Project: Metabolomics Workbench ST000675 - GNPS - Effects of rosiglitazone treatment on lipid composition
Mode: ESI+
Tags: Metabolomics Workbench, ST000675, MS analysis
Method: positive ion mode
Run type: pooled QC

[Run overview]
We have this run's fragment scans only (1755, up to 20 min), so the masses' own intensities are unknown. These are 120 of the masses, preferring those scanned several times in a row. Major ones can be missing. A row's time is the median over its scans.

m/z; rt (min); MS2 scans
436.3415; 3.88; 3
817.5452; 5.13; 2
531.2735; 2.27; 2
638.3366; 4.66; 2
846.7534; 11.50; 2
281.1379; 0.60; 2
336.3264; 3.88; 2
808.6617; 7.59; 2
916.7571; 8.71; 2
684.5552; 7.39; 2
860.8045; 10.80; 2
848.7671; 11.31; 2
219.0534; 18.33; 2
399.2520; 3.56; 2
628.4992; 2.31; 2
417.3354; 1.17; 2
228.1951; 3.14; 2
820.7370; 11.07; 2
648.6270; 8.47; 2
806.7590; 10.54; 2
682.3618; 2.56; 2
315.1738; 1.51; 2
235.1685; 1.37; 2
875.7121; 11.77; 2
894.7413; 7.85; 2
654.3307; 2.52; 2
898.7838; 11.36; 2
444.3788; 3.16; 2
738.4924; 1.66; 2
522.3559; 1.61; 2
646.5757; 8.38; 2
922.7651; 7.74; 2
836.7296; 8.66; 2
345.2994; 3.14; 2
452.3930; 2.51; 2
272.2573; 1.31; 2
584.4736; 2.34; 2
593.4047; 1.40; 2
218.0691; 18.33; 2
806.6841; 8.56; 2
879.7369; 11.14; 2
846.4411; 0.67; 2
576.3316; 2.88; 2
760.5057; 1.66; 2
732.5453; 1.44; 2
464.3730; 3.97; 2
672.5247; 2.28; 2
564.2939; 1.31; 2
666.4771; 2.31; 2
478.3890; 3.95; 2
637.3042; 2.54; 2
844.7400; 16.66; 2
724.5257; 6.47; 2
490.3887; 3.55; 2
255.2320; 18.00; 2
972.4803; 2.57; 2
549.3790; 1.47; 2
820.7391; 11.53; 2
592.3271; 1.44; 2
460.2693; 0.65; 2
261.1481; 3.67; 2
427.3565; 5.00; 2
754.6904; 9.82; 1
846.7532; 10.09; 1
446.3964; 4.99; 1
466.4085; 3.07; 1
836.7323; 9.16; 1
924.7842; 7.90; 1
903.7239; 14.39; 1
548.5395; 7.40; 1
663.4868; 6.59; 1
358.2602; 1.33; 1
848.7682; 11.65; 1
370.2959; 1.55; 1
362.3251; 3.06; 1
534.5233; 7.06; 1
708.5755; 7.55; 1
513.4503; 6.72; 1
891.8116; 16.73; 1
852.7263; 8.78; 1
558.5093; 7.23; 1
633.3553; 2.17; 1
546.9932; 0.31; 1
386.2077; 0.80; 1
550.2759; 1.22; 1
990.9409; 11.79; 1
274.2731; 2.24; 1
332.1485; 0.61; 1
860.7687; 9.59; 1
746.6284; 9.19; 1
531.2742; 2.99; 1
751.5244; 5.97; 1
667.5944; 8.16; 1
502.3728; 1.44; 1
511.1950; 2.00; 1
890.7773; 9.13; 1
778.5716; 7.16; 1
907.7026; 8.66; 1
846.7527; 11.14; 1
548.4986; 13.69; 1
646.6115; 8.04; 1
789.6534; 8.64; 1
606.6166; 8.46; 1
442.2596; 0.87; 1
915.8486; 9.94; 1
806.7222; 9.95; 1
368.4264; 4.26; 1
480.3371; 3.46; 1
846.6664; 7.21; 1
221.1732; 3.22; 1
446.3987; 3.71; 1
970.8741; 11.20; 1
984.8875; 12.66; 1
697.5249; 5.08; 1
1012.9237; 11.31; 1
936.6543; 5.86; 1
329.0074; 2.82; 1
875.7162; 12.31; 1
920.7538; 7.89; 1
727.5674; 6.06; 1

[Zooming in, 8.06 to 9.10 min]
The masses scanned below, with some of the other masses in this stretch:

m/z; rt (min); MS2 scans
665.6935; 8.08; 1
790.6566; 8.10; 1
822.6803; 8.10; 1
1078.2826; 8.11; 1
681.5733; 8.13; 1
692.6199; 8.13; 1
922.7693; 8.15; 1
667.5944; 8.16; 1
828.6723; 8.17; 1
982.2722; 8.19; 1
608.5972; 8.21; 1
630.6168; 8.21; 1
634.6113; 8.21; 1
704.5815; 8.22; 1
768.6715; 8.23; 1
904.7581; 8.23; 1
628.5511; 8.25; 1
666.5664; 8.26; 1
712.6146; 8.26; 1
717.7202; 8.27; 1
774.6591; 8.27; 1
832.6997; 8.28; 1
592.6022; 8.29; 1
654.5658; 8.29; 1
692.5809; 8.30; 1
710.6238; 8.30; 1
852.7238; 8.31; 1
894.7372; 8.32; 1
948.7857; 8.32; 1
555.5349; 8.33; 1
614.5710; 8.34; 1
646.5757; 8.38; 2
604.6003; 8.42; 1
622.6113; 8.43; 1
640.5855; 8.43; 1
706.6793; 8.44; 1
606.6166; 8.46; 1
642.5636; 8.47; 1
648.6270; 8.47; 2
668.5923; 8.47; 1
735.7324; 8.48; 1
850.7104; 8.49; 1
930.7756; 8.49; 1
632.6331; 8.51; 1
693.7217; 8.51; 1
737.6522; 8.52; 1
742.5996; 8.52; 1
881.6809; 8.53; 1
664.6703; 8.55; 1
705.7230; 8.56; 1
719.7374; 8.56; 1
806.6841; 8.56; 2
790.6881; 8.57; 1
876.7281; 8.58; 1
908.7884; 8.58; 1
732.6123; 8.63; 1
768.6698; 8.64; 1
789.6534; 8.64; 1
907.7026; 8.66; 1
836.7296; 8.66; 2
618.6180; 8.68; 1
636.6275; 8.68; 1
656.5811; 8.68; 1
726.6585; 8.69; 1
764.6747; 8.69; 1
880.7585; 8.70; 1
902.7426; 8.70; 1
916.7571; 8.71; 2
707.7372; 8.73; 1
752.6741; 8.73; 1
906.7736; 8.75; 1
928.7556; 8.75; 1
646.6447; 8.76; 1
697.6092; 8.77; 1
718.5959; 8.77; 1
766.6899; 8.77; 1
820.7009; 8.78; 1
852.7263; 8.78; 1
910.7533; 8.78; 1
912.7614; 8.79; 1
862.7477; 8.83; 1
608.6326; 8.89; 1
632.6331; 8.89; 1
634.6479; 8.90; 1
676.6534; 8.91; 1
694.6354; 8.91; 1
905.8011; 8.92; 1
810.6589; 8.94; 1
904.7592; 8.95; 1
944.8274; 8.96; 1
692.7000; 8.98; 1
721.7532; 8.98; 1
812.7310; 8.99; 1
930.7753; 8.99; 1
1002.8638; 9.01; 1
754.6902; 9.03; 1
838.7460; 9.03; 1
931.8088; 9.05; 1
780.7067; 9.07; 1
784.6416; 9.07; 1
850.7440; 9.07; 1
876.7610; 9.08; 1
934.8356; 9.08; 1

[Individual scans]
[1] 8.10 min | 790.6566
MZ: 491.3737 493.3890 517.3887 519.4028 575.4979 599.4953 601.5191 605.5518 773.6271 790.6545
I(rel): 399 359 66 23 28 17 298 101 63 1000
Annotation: Tentative composition C48H88NO7+.
Peaks:
  491.3737 = C30H51O5+
  493.3890 = C30H53O5+
  517.3887 = C32H53O5+
  519.4028 = C32H55O5+
  601.5191 = C39H69O4+
  605.5518 = C39H73O4+
  773.6271 = C48H85O7+
  790.6545 = precursor

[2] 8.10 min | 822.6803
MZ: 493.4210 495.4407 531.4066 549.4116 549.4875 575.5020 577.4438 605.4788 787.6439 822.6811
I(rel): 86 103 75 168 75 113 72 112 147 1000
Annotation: Ion formula C49H92NO8+; adduct and structure open. Likely class: Glycerolipids.
Peaks:
  495.4407 = C31H59O4+
  549.4875 = C35H65O4+
  575.5020 = C37H67O4+
  605.4788 = C37H65O6+
  787.6439 = C49H87O7+
  822.6811 = precursor

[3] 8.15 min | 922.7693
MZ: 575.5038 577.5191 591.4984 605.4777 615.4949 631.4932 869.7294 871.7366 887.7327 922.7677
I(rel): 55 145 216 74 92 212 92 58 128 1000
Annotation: C55H104NO9+; most likely C55H100O9 as [M+NH4]+. No structure assigned.
Peaks:
  575.5038 = C37H67O4+
  577.5191 = C37H69O4+
  591.4984 = C37H67O5+
  605.4777 = C37H65O6+
  869.7294 = C55H97O7+
  887.7327 = C55H99O8+
  922.7677 = precursor

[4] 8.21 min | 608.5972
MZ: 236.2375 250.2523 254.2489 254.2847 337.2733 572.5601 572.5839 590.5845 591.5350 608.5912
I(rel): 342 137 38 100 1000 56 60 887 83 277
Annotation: Ion formula C39H78NO3+; adduct and structure open. This scan alone may not settle the call.

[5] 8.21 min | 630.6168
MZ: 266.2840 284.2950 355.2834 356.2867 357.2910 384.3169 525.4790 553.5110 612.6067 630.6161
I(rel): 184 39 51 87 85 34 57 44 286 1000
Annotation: Likely N-(3-hydroxyoctadec-4-en-2-yl)tetracosa-2,4-dienamide, CCCCCCCCCCCCCC=CC(O)C(C)NC(=O)C=CC=CCCCCCCCCCCCCCCCCCCC or a close isomer (C42H79NO2, [M+H]+).
Peaks:
  266.2840 = C18H36N+
  284.2950 = C18H38NO+
  612.6067 = C42H78NO+
  630.6161 = precursor

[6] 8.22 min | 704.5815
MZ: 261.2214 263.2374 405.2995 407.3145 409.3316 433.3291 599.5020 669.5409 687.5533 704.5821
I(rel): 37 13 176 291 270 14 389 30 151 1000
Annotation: C43H78NO6+; most likely C43H74O6 as [M+NH4]+. No structure assigned. Likely class: Glycerolipids.
Peaks:
  261.2214 = C18H29O+
  405.2995 = C25H41O4+
  407.3145 = C25H43O4+
  409.3316 = C25H45O4+
  599.5020 = C39H67O4+
  687.5533 = C43H75O6+
  704.5821 = precursor

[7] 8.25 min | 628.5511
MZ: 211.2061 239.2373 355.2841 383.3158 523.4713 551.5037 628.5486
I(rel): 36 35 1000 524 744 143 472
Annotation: C37H74NO6+; most likely C37H70O6 as [M+NH4]+. No structure assigned. Likely class: Glycerolipids.
Peaks:
  355.2841 = C21H39O4+
  383.3158 = C23H43O4+
  523.4713 = C33H63O4+
  551.5037 = C35H67O4+
  628.5486 = precursor

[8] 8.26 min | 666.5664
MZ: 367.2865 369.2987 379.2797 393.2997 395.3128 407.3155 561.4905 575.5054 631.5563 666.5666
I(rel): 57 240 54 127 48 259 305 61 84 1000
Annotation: Tentative composition C40H76NO6+.
Peaks:
  367.2865 = C22H39O4+
  369.2987 = C22H41O4+
  393.2997 = C24H41O4+
  407.3155 = C25H43O4+
  561.4905 = C36H65O4+
  575.5054 = C37H67O4+
  631.5563 = C40H73NO4+•
  666.5666 = precursor

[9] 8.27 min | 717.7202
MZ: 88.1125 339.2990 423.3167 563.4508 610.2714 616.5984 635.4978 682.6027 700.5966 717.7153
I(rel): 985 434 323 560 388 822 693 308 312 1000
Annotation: By mass alone: 88.1125 C5H14N+. No formula scored well. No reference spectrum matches.

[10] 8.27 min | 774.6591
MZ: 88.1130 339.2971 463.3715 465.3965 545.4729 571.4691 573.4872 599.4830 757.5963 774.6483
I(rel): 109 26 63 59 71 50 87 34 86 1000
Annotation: Tentative composition C48H88NO6+.

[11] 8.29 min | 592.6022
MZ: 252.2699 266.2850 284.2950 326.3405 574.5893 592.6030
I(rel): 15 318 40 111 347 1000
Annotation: Ion formula C39H78NO2+; adduct and structure open. Likely class: Sphingolipids.
Peaks:
  252.2699 = C17H34N+
  266.2850 = C18H36N+
  284.2950 = C18H38NO+
  326.3405 = C21H44NO+
  592.6030 = precursor

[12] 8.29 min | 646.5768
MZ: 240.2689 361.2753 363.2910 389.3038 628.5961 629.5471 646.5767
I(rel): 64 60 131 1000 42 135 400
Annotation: Tentative composition C41H76NO4+.
Peaks:
  240.2689 = C16H34N+
  361.2753 = C23H37O3+
  363.2910 = C23H39O3+
  389.3038 = C25H41O3+
  646.5767 = precursor

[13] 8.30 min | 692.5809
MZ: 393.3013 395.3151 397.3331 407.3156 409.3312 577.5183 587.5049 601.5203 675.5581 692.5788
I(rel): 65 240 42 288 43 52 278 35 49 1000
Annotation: Precursor loses NH3 to 675.5581, C3H9NO2 to 601.5203. No formula scored well. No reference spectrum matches. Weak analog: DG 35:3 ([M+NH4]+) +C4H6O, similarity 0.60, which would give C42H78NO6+.

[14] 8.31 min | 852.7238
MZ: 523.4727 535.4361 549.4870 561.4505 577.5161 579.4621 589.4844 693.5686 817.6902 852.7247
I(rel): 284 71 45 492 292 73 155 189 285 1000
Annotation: Tentative composition C51H98NO8+.

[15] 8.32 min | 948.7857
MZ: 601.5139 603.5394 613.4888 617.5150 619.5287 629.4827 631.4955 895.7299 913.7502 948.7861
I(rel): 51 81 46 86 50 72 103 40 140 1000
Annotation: Tentative composition C57H106NO9+.
Peaks:
  603.5394 = C39H71O4+
  617.5150 = C39H69O5+
  619.5287 = C39H71O5+
  631.4955 = C39H67O6+
  913.7502 = C57H101O8+
  948.7861 = precursor

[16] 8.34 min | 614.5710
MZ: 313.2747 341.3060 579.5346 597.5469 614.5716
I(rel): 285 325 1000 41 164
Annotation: Tentative composition C37H76NO5+.
Peaks:
  313.2747 = C19H37O3+
  341.3060 = C21H41O3+
  579.5346 = C37H71O4+
  597.5469 = C37H73O5+
  614.5716 = precursor

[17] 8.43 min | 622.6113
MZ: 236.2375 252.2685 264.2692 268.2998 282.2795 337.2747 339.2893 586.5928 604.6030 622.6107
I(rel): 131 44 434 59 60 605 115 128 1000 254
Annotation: [M+H]+ of Cer 40:1;O2, C40H79NO3 (rule-based lipid annotation).
Peaks:
  236.2375 = C16H30N+
  252.2685 = C17H34N+
  264.2692 = C18H34N+
  268.2998 = C18H38N+
  282.2795 = C18H36NO+
  337.2747 = C21H37O3+
  339.2893 = C21H39O3+
  586.5928 = C40H76NO+
  604.6030 = C40H78NO2+
  622.6107 = precursor

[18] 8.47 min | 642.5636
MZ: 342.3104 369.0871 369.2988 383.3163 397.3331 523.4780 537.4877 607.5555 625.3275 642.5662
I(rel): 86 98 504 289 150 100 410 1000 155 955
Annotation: Tentative composition C38H76NO6+.
Peaks:
  369.2988 = C22H41O4+
  383.3163 = C23H43O4+
  397.3331 = C24H45O4+
  523.4780 = C36H61NO+•
  537.4877 = C34H65O4+
  642.5662 = precursor

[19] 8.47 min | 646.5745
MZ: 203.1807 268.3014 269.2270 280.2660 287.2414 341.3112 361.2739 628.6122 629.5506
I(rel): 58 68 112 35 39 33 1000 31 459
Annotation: Tentative composition C41H76NO4+.
Peaks:
  203.1807 = C15H23+
  268.3014 = C18H38N+
  269.2270 = C20H29+
  361.2739 = C23H37O3+
  629.5506 = C41H73O4+

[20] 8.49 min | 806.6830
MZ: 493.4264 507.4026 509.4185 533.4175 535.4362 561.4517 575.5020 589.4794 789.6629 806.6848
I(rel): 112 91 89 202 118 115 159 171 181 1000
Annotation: Tentative composition C49H92NO7+.
Peaks:
  493.4264 = C31H57O4+
  507.4026 = C31H55O5+
  509.4185 = C31H57O5+
  535.4362 = C33H59O5+
  561.4517 = C35H61O5+
  575.5020 = C37H67O4+
  789.6629 = C49H89O7+
  806.6848 = precursor

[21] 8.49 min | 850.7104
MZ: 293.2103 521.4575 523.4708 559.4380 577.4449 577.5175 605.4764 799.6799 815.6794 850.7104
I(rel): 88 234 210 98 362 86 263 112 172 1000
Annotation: Tentative composition C51H96NO8+.
Peaks:
  293.2103 = C18H29O3+
  521.4575 = C33H61O4+
  523.4708 = C33H63O4+
  577.4449 = C35H61O6+
  577.5175 = C37H69O4+
  605.4764 = C37H65O6+
  815.6794 = C51H91O7+
  850.7104 = precursor

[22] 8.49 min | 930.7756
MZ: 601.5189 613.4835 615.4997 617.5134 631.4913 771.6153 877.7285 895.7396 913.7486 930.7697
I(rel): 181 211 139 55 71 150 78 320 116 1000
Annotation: Precursor loses NH3 to 913.7486, H2O + NH3 to 895.7396. No formula scored well. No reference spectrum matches. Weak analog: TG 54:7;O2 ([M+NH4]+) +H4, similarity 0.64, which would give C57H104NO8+.

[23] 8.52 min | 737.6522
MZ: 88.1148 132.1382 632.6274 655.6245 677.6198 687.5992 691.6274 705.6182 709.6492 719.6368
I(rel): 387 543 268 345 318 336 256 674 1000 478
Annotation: By mass alone: 132.1382 C7H18NO+. No formula scored well. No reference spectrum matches.

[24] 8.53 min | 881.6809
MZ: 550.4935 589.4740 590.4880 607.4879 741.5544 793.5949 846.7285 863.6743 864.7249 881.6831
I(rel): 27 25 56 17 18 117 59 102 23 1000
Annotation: Tentative composition C53H94NaO8+.
Peaks:
  793.5949 = C48H82NaO7+
  863.6743 = C53H92NaO7+
  881.6831 = precursor

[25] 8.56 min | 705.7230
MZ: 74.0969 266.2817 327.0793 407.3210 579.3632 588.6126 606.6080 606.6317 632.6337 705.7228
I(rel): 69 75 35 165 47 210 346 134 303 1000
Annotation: By mass alone: 74.0969 C4H12N+. Tentative formulas, best first: C46H93N2O2+ 0.37. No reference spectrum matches.

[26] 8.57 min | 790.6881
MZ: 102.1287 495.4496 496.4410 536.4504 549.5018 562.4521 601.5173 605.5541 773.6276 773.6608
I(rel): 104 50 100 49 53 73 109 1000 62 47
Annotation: Tentative composition C49H92NO6+.
Peaks:
  601.5173 = C39H69O4+
  605.5541 = C39H73O4+

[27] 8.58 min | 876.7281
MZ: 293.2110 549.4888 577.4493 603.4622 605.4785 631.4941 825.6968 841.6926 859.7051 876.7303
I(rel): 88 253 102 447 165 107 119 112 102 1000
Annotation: Tentative composition C53H98NO8+.
Peaks:
  293.2110 = C18H29O3+
  549.4888 = C35H65O4+
  577.4493 = C35H61O6+
  603.4622 = C37H63O6+
  605.4785 = C37H65O6+
  631.4941 = C39H67O6+
  841.6926 = C53H93O7+
  859.7051 = C53H95O8+
  876.7303 = precursor

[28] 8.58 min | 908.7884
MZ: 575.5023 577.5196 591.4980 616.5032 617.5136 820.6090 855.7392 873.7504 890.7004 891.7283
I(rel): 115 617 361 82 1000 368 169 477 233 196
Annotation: Ion formula C55H106NO8+; adduct and structure open.

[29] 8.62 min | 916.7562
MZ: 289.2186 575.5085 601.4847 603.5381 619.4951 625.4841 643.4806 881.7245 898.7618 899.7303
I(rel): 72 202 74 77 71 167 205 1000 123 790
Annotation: Tentative composition C54H103NNaO8+. Another ion of the same compound would help confirm this.
Peaks:
  289.2186 = C19H29O2+
  575.5085 = C37H67O4+
  601.4847 = C36H66NaO5+
  603.5381 = C39H71O4+
  899.7303 = C54H100NaO8+

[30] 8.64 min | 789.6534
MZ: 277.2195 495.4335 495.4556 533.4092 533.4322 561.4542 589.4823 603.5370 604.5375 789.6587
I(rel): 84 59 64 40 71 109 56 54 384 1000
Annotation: Tentative composition C47H90NaO7+. Another ion of the same compound would help confirm this.

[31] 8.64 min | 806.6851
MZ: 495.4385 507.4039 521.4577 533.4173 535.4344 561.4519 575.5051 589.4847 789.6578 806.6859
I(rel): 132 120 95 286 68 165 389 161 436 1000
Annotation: Tentative composition C49H92NO7+.
Peaks:
  507.4039 = C31H55O5+
  521.4577 = C33H61O4+
  535.4344 = C33H59O5+
  561.4519 = C35H61O5+
  575.5051 = C37H67O4+
  589.4847 = C37H65O5+
  789.6578 = C49H89O7+
  806.6859 = precursor

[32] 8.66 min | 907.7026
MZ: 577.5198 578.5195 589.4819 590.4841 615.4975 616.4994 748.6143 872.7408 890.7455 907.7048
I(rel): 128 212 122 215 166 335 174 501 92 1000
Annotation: Tentative composition C55H96NaO8+. Another ion of the same compound would help confirm this.

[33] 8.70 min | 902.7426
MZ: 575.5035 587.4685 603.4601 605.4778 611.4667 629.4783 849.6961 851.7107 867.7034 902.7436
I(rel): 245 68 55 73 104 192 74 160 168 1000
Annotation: Ion formula C55H100NO8+; adduct and structure open. Likely class: Glycerolipids.
Peaks:
  575.5035 = C37H67O4+
  587.4685 = C37H63O5+
  603.4601 = C37H63O6+
  605.4778 = C37H65O6+
  629.4783 = C39H65O6+
  849.6961 = C55H93O6+
  902.7436 = precursor

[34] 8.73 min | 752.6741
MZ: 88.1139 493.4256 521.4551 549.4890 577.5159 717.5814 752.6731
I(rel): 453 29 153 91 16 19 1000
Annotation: Level 4: C46H90NO6+.
Peaks:
  493.4256 = C31H57O4+
  521.4551 = C33H61O4+
  549.4890 = C35H65O4+
  752.6731 = precursor

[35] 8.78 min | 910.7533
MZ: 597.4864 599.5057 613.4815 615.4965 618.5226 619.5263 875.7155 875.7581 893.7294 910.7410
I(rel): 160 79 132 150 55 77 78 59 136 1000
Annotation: Ion formula C57H100NO7+; adduct and structure open. Likely class: Glycerolipids.
Peaks:
  597.4864 = C39H65O4+
  599.5057 = C39H67O4+
  613.4815 = C39H65O5+
  615.4965 = C39H67O5+
  875.7155 = C57H95O6+
  893.7294 = C57H97O7+
  910.7410 = precursor

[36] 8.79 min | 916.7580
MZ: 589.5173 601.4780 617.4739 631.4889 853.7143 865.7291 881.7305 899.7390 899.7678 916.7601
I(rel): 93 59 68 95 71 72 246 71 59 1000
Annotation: Tentative composition C56H102NO8+.
Peaks:
  589.5173 = C38H69O4+
  853.7143 = C54H95NO6+•
  881.7305 = C56H97O7+
  899.7390 = C56H99O8+
  916.7601 = precursor

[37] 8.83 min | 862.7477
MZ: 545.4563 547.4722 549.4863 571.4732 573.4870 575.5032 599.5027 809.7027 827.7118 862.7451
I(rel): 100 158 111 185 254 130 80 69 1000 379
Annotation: C53H100NO7+; most likely C53H96O7 as [M+NH4]+. No structure assigned.
Peaks:
  545.4563 = C35H61O4+
  547.4722 = C35H63O4+
  549.4863 = C35H65O4+
  573.4870 = C37H65O4+
  575.5032 = C37H67O4+
  809.7027 = C53H93O5+
  827.7118 = C53H95O6+
  862.7451 = precursor

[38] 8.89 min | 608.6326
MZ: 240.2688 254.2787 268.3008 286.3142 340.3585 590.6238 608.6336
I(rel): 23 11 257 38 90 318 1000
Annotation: Level 3: related to Cer 40:0;O2, with -O (-15.9949 Da). Ion C40H82NO2+, neutral C40H81NO2. Likely change: one oxygen fewer (a deoxy form). Treat the relationship as a lead only.
Peaks:
  240.2688 = C16H34N+
  268.3008 = C18H38N+
  340.3585 = C22H46NO+
  590.6238 = C40H80NO+
  608.6336 = precursor

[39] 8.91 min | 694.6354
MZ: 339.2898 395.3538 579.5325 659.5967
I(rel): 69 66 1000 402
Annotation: C43H84NO5+; most likely C43H80O5 as [M+NH4]+. No structure assigned. Likely class: Glycerolipids.
Peaks:
  339.2898 = C21H39O3+
  395.3538 = C25H47O3+
  579.5325 = C37H71O4+
  659.5967 = C43H79O4+

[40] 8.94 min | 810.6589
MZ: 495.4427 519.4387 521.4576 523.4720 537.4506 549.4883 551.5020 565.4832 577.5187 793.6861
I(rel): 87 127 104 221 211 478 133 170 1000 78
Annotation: Tentative composition C51H88NO6+.
Peaks:
  495.4427 = C31H59O4+
  519.4387 = C33H59O4+
  521.4576 = C33H61O4+
  523.4720 = C33H63O4+
  537.4506 = C33H61O5+
  549.4883 = C35H65O4+
  551.5020 = C35H67O4+
  565.4832 = C35H65O5+
  577.5187 = C37H69O4+

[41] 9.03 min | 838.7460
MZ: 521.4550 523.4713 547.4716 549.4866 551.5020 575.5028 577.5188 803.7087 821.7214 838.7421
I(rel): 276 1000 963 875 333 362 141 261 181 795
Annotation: Precursor loses NH3 to 821.7214, H2O + NH3 to 803.7087. No formula scored well. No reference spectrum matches.

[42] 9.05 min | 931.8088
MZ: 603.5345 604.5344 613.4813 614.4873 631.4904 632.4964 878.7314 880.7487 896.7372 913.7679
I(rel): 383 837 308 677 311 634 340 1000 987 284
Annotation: Tentative composition C57H107N2O7+. Another ion of the same compound would help confirm this.
Peaks:
  604.5344 = C38H70NO4+
  613.4813 = C34H65N2O7+
  880.7487 = C57H100O6+•

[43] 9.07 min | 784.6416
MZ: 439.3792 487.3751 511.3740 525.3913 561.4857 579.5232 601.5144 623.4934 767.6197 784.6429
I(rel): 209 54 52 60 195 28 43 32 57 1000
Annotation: C49H86NO6+; most likely C49H82O6 as [M+NH4]+. No structure assigned. Likely class: Glycerolipids.
Peaks:
  439.3792 = C27H51O4+
  561.4857 = C36H65O4+
  623.4934 = C40H65NO4+•
  767.6197 = C49H83O6+
  784.6429 = precursor

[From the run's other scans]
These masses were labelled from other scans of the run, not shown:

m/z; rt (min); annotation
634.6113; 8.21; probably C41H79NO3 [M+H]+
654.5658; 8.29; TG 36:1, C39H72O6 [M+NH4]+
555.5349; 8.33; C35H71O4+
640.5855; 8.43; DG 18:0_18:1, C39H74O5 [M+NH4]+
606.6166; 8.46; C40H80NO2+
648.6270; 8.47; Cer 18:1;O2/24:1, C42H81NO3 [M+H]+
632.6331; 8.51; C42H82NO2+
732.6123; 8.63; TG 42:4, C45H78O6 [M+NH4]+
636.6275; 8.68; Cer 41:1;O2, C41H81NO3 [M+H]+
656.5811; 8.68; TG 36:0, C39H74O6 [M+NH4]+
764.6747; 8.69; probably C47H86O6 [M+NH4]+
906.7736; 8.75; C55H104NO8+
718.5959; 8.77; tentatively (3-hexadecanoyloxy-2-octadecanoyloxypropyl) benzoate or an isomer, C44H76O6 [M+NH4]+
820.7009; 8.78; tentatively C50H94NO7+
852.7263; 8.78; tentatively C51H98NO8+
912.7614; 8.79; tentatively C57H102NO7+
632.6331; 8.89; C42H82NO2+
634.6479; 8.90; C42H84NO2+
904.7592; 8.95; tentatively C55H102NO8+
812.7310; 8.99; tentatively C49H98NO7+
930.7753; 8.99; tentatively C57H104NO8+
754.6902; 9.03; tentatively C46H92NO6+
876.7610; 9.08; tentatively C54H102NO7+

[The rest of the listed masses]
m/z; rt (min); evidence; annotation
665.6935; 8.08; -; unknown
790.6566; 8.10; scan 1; tentatively C48H88NO7+
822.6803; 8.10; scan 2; C49H92NO8+
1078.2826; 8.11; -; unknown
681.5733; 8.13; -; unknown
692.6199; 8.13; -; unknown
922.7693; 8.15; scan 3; probably C55H100O9 [M+NH4]+
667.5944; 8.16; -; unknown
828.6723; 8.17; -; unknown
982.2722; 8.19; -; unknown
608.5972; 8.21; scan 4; probably C39H78NO3+
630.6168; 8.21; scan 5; likely N-(3-hydroxyoctadec-4-en-2-yl)tetracosa-2,4-dienamide or an isomer, C42H79NO2 [M+H]+
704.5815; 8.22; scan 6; probably C43H74O6 [M+NH4]+
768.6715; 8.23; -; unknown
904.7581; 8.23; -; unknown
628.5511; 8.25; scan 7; probably C37H70O6 [M+NH4]+
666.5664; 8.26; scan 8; tentatively C40H76NO6+
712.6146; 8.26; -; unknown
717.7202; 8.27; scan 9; unknown
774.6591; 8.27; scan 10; tentatively C48H88NO6+
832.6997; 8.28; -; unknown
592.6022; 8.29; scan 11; C39H78NO2+
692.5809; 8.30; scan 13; unknown
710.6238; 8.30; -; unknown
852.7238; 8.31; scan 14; tentatively C51H98NO8+
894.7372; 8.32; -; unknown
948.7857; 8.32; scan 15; tentatively C57H106NO9+
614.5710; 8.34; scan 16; tentatively C37H76NO5+
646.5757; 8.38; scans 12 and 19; tentatively C41H76NO4+
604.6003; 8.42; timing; probably [M+H-H2O]+ of the molecule that gives 622.6113 (Cer 40:1;O2)
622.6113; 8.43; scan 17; Cer 40:1;O2, C40H79NO3 [M+H]+
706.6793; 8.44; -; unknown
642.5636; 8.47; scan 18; tentatively C38H76NO6+
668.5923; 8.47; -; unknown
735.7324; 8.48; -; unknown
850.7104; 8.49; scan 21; tentatively C51H96NO8+
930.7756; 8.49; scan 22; unknown
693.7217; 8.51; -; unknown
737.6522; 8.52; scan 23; unknown
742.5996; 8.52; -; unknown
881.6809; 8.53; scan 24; tentatively C53H94NaO8+
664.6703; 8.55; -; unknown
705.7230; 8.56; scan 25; unknown
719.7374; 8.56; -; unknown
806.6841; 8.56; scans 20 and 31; tentatively C49H92NO7+
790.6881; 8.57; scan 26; tentatively C49H92NO6+
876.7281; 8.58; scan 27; tentatively C53H98NO8+
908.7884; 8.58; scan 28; probably C55H106NO8+
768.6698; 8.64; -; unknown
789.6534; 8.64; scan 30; tentatively C47H90NaO7+
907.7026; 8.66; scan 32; tentatively C55H96NaO8+
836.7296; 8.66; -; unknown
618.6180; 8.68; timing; probably [M+H-H2O]+ of the molecule that gives 636.6275 (Cer 41:1;O2)
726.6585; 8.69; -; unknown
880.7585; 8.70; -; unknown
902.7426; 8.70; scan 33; C55H100NO8+
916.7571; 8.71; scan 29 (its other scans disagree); tentatively C54H103NNaO8+
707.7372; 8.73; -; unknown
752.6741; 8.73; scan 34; C46H90NO6+
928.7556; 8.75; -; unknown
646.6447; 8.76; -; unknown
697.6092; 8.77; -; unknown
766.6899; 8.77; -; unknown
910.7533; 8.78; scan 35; C57H100NO7+
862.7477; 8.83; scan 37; probably C53H96O7 [M+NH4]+
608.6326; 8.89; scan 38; C40H82NO2+
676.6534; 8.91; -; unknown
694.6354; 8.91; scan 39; probably C43H80O5 [M+NH4]+
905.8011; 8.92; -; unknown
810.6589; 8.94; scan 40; tentatively C51H88NO6+
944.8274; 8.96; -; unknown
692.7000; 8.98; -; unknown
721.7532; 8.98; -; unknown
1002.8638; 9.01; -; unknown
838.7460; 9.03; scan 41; unknown
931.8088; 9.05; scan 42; tentatively C57H107N2O7+
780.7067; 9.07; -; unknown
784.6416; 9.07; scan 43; probably C49H82O6 [M+NH4]+
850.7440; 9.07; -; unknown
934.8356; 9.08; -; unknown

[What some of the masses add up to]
- At 8.43 min, 2 masses probably come from one molecule, Cer 40:1;O2 (C40H79NO3): 622.6113 [M+H]+ and 604.6003 [M+H-H2O]+.
- At 8.68 min, 2 masses probably come from one molecule, Cer 41:1;O2 (C41H81NO3): 636.6275 [M+H]+ and 618.6180 [M+H-H2O]+.